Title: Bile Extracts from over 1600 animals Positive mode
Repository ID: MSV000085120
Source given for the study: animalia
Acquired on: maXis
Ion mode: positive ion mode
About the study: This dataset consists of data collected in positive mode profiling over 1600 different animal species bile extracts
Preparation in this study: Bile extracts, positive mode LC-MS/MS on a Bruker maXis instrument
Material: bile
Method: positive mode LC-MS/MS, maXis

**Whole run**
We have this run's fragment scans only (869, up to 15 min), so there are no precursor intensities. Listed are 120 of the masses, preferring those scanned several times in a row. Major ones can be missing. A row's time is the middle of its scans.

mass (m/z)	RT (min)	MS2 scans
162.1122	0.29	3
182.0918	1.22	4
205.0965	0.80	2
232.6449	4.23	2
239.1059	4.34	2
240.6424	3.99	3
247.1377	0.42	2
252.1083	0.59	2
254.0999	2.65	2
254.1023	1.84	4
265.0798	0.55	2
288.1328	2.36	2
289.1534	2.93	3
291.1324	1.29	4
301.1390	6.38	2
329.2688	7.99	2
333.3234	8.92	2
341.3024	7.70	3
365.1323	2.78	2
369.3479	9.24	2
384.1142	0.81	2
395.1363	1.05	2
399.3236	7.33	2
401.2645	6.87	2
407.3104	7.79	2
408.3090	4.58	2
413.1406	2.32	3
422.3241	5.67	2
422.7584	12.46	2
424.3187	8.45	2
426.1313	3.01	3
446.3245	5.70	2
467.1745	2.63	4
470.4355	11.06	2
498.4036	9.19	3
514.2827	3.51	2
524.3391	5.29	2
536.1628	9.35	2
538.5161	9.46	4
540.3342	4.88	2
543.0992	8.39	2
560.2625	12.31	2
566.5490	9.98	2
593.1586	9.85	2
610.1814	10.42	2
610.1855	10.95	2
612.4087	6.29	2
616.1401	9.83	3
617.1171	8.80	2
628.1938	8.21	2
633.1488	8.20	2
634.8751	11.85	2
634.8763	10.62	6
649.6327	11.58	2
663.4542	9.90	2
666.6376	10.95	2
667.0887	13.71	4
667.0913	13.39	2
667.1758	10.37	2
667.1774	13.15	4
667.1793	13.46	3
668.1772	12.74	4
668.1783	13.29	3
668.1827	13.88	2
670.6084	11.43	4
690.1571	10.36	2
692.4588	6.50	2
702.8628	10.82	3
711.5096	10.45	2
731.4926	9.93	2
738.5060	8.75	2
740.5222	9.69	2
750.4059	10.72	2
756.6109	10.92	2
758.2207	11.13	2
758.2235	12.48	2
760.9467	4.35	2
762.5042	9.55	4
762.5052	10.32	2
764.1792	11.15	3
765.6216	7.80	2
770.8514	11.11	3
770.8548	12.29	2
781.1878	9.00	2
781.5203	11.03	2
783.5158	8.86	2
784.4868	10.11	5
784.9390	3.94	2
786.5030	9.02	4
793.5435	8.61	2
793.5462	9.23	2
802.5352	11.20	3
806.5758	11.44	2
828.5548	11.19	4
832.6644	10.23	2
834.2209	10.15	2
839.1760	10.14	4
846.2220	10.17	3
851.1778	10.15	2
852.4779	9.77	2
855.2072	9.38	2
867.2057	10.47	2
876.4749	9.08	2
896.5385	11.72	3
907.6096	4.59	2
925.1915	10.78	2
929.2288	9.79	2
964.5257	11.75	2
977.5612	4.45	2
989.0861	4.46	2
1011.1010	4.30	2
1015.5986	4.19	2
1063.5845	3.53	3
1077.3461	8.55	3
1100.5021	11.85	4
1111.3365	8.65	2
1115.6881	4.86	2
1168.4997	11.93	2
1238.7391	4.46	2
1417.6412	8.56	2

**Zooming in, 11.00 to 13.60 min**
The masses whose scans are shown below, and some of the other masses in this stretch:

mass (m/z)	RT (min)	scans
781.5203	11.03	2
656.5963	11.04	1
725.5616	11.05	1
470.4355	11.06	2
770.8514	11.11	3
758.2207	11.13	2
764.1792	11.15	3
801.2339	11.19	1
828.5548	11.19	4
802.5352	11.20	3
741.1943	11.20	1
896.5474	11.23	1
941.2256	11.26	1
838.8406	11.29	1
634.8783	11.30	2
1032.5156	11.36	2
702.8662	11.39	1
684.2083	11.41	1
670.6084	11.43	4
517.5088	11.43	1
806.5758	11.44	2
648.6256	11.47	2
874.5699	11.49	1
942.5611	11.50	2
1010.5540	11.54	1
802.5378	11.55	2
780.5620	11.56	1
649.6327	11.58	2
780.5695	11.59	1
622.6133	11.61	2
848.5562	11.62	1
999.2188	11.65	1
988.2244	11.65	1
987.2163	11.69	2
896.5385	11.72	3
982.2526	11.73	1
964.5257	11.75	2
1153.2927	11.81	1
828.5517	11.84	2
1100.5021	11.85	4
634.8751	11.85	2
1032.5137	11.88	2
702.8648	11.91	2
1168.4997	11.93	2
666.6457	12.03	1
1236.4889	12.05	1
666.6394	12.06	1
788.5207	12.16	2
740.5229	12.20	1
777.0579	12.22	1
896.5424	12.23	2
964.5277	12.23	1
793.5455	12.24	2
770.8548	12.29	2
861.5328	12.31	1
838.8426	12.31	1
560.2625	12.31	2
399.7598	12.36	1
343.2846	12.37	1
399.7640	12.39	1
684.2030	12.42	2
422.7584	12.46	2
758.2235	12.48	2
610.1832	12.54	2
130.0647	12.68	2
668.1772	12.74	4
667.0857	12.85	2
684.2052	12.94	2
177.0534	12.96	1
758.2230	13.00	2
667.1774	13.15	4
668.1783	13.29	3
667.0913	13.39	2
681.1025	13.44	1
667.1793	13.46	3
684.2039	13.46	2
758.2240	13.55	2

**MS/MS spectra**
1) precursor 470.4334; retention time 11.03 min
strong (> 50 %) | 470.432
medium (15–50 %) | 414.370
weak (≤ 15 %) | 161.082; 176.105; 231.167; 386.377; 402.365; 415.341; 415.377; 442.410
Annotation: Neutral losses: C4H8 to 414.370. Formula: undetermined. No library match.

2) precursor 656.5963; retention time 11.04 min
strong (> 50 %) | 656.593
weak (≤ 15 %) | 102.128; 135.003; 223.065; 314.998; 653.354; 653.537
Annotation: Tentative composition C41H79NNaO3+. Another ion of the same compound would help confirm this.

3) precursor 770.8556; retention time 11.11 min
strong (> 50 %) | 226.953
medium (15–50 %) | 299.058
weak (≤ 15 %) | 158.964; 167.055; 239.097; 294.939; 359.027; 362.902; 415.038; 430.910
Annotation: Likely salt cluster ion. A better scan would help confirm this.

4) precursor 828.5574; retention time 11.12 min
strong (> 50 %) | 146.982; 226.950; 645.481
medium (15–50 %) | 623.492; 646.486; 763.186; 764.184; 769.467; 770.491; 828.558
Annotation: Tentative composition C48H79NO8P+. The call may need more than this one scan.

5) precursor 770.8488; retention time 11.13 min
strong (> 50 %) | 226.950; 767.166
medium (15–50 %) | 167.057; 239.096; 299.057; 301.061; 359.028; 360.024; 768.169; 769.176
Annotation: Likely salt cluster ion. A better scan would help confirm this.

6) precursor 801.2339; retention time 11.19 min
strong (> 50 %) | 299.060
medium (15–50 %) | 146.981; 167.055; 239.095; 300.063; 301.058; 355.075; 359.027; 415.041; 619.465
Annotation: Likely siloxane background ion.

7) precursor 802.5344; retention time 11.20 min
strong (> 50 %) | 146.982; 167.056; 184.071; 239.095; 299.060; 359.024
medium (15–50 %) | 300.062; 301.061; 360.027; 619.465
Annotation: Fragment formulas: 301.061 C16H14O4P+, 146.982 C4H4O4P+. Tentatively the lipid PC 38:8 (C46H76NO8P, [M+H]+).

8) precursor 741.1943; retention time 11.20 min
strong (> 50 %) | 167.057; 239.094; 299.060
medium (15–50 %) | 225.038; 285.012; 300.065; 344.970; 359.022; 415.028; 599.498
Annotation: Likely siloxane background ion. A better scan would help confirm this.

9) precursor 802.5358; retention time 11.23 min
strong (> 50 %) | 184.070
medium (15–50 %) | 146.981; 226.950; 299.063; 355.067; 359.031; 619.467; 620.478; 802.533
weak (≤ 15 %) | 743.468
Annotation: Tentative composition C46H77NO8P+.

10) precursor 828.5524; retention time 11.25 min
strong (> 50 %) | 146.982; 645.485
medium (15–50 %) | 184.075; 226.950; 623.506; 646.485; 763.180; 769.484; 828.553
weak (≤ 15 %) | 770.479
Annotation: The ion is C46H80NNaO8P+. Likely class: Glycerophospholipids. A better scan would help confirm this.

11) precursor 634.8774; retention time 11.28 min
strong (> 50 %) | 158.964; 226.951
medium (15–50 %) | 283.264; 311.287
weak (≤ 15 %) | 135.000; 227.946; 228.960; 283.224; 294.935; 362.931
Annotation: Likely salt cluster ion.

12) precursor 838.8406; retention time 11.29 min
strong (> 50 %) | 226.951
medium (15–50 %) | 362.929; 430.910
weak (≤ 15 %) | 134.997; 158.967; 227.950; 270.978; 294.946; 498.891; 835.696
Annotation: Likely salt cluster ion.

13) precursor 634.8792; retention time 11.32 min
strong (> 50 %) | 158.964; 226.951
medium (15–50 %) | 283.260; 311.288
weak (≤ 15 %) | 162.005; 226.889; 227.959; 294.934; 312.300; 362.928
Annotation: Likely salt cluster ion.

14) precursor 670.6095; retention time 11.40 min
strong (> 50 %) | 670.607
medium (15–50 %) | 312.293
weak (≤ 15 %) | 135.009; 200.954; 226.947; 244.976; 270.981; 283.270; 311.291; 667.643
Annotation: Likely inorganic or metal-containing ion. A better scan would help confirm this.

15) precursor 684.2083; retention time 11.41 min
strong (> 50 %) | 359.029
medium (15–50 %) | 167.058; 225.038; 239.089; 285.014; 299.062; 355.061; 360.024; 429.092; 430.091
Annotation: Likely siloxane background ion.

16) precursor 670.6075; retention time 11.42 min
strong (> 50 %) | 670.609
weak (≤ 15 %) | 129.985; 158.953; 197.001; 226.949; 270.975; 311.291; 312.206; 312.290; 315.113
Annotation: Likely inorganic or metal-containing ion. A better scan would help confirm this.

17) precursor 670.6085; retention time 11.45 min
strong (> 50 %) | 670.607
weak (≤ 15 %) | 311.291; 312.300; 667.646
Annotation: Likely inorganic or metal-containing ion. A better scan would help confirm this.

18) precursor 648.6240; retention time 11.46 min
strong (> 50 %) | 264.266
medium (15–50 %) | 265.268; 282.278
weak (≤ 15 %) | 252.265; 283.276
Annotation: Assigned product ions: 282.278 C18H36NO+, 264.266 C18H34N+. Lipid: Cer 18:1;O2/24:1 (C42H81NO3, [M+H]+).

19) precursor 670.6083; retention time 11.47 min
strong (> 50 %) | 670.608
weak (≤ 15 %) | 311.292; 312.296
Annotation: Comes out with scan 18, and the two masses fit one molecule, C42H81NO3, as [M+H]+ there and [M+Na]+ here. From this scan alone: Likely inorganic or metal-containing ion. A better scan would help confirm this.

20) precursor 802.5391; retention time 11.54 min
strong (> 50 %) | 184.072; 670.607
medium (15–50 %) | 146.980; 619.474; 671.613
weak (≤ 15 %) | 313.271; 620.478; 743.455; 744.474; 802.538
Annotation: Tentative composition C46H77NO8P+. Much of the strong signal is not assigned to this ion.

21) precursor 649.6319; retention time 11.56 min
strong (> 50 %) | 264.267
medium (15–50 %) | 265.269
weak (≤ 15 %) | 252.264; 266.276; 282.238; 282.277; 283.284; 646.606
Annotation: Tentatively the lipid Cer 42:2;O2 (C42H81NO3, [M+H]+). The selected precursor is its M+1 isotope peak.

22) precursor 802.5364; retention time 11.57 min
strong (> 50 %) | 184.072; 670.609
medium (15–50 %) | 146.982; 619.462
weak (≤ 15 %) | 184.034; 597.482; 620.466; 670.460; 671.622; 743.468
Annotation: Ion C46H77NO8P+, likely [M+H]+ of C46H76NO8P; structure open.

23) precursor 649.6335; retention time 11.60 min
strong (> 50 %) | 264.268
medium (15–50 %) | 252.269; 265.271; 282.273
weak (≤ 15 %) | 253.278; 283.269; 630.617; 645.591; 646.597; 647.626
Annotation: Tentatively the lipid Cer 42:2;O2 (C42H81NO3, [M+H]+). The selected precursor is its M+1 isotope peak.

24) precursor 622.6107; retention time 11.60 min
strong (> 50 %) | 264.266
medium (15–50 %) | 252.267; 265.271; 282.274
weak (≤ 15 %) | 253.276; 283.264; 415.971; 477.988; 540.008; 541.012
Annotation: Probably Cer 40:1;O2, C40H79NO3, as [M+H]+. A better scan would help confirm this.

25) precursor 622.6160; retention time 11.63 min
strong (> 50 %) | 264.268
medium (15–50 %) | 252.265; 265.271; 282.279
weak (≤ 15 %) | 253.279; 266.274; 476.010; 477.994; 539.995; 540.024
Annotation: Tentatively the lipid Cer 40:1;O2 (C40H79NO3, [M+H]+). A better scan would help confirm this.

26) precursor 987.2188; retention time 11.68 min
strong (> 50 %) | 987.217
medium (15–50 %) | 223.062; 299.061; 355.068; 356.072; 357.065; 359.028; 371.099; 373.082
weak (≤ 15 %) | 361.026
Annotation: Likely siloxane background ion. A better scan would help confirm this.

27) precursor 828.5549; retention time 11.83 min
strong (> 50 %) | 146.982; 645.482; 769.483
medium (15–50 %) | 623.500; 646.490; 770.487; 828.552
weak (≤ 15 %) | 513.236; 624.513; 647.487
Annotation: The ion is C46H80NNaO8P+. Likely class: Glycerophospholipids.

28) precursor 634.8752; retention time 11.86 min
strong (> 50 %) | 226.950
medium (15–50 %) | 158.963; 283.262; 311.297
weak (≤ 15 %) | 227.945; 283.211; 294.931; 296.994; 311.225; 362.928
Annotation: Likely salt cluster ion. A better scan would help confirm this.

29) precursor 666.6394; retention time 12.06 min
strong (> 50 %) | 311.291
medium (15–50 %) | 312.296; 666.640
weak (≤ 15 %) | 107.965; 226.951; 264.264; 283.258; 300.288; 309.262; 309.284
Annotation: Tentative composition C42H84NO4+. A better scan would help confirm this.

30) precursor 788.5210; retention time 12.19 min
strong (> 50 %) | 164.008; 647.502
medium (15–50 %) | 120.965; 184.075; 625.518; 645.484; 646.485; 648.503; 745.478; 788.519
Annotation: Neutral losses: C2H8NO4P to 647.502. Tentative composition C43H76NNaO8P+. Likely class: Glycerophospholipids.

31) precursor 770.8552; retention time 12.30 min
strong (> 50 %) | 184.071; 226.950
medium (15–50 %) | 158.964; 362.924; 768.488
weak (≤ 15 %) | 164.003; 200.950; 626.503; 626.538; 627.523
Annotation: Likely salt cluster ion. A better scan would help confirm this.

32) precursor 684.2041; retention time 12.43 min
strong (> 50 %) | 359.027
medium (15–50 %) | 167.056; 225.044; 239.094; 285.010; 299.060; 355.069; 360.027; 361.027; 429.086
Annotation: Likely siloxane background ion.

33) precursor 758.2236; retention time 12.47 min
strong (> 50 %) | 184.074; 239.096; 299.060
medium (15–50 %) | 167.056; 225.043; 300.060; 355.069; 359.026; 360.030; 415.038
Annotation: Likely siloxane background ion.

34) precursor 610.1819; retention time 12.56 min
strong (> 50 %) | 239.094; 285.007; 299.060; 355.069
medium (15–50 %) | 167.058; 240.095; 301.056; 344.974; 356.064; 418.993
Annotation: Likely siloxane background ion. A better scan would help confirm this.

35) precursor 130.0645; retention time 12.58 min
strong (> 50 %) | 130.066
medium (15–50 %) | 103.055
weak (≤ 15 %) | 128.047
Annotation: Tentative composition C9H8N+. A better scan would help confirm this.

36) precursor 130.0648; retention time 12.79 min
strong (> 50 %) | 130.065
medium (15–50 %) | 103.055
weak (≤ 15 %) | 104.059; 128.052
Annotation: The ion is C9H8N+. A better scan would help confirm this.

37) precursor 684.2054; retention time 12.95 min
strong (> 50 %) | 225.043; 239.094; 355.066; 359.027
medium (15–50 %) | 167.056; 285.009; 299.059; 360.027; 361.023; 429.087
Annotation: Likely siloxane background ion.

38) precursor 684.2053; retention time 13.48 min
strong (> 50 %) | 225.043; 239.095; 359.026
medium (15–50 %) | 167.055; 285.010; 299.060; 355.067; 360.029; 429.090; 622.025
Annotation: Likely siloxane background ion.

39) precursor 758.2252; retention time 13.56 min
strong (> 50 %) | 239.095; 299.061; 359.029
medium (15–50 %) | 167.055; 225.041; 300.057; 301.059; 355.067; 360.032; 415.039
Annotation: Likely siloxane background ion.

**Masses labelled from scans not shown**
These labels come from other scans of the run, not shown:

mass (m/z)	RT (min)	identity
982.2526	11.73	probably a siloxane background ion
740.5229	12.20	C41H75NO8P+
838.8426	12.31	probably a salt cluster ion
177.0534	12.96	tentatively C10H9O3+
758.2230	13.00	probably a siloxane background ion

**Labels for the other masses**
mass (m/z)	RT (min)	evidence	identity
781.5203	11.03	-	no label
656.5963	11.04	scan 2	tentatively C41H79NNaO3+
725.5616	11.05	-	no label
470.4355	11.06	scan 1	no label
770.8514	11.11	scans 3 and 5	probably a salt cluster ion
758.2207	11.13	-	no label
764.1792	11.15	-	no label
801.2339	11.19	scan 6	probably a siloxane background ion
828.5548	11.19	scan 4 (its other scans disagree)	tentatively C48H79NO8P+
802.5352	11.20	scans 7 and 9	tentatively PC 38:8, C46H76NO8P [M+H]+
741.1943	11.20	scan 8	probably a siloxane background ion
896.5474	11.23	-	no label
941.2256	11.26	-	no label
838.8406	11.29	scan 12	probably a salt cluster ion
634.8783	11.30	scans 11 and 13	probably a salt cluster ion
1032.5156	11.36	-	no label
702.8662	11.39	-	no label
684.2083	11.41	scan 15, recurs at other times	probably a siloxane background ion (perhaps background, or a peak's tail)
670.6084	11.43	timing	probably [M+Na]+ of the molecule that gives 648.6256 (Cer 18:1;O2/24:1)
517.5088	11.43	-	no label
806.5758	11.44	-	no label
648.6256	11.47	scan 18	Cer 18:1;O2/24:1, C42H81NO3 [M+H]+
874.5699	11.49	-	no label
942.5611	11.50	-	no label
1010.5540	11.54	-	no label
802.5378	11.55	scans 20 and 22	probably C46H76NO8P [M+H]+
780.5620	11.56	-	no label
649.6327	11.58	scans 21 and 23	perhaps an isotope peak of C42H82NO3+
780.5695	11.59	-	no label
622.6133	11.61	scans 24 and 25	likely Cer 40:1;O2, C40H79NO3 [M+H]+
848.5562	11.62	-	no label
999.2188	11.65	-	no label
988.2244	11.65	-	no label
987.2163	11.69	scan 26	probably a siloxane background ion
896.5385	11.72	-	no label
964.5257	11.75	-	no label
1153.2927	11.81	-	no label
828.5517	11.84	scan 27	C46H80NNaO8P+
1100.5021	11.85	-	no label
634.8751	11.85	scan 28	probably a salt cluster ion
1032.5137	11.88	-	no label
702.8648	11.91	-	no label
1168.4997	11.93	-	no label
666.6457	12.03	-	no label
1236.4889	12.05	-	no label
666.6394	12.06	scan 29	tentatively C42H84NO4+
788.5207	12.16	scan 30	tentatively C43H76NNaO8P+
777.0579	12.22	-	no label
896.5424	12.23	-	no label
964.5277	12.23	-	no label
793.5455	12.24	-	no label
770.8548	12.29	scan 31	probably a salt cluster ion
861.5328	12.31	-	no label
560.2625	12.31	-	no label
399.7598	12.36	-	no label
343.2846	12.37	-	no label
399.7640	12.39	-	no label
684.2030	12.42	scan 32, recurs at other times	probably a siloxane background ion (perhaps background, or a peak's tail)
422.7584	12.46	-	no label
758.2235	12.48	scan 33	probably a siloxane background ion
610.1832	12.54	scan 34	probably a siloxane background ion
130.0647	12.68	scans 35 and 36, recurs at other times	tentatively C9H8N+ (perhaps background, or a peak's tail)
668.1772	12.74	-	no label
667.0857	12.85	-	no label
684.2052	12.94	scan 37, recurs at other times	probably a siloxane background ion (perhaps background, or a peak's tail)
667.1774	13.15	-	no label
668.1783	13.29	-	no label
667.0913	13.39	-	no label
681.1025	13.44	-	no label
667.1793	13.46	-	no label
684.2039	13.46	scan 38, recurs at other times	probably a siloxane background ion (perhaps background, or a peak's tail)
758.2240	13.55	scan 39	probably a siloxane background ion

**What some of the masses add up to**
- At 11.47 min, 2 masses probably come from one molecule, Cer 18:1;O2/24:1 (C42H81NO3): 648.6256 [M+H]+ and 670.6084 [M+Na]+.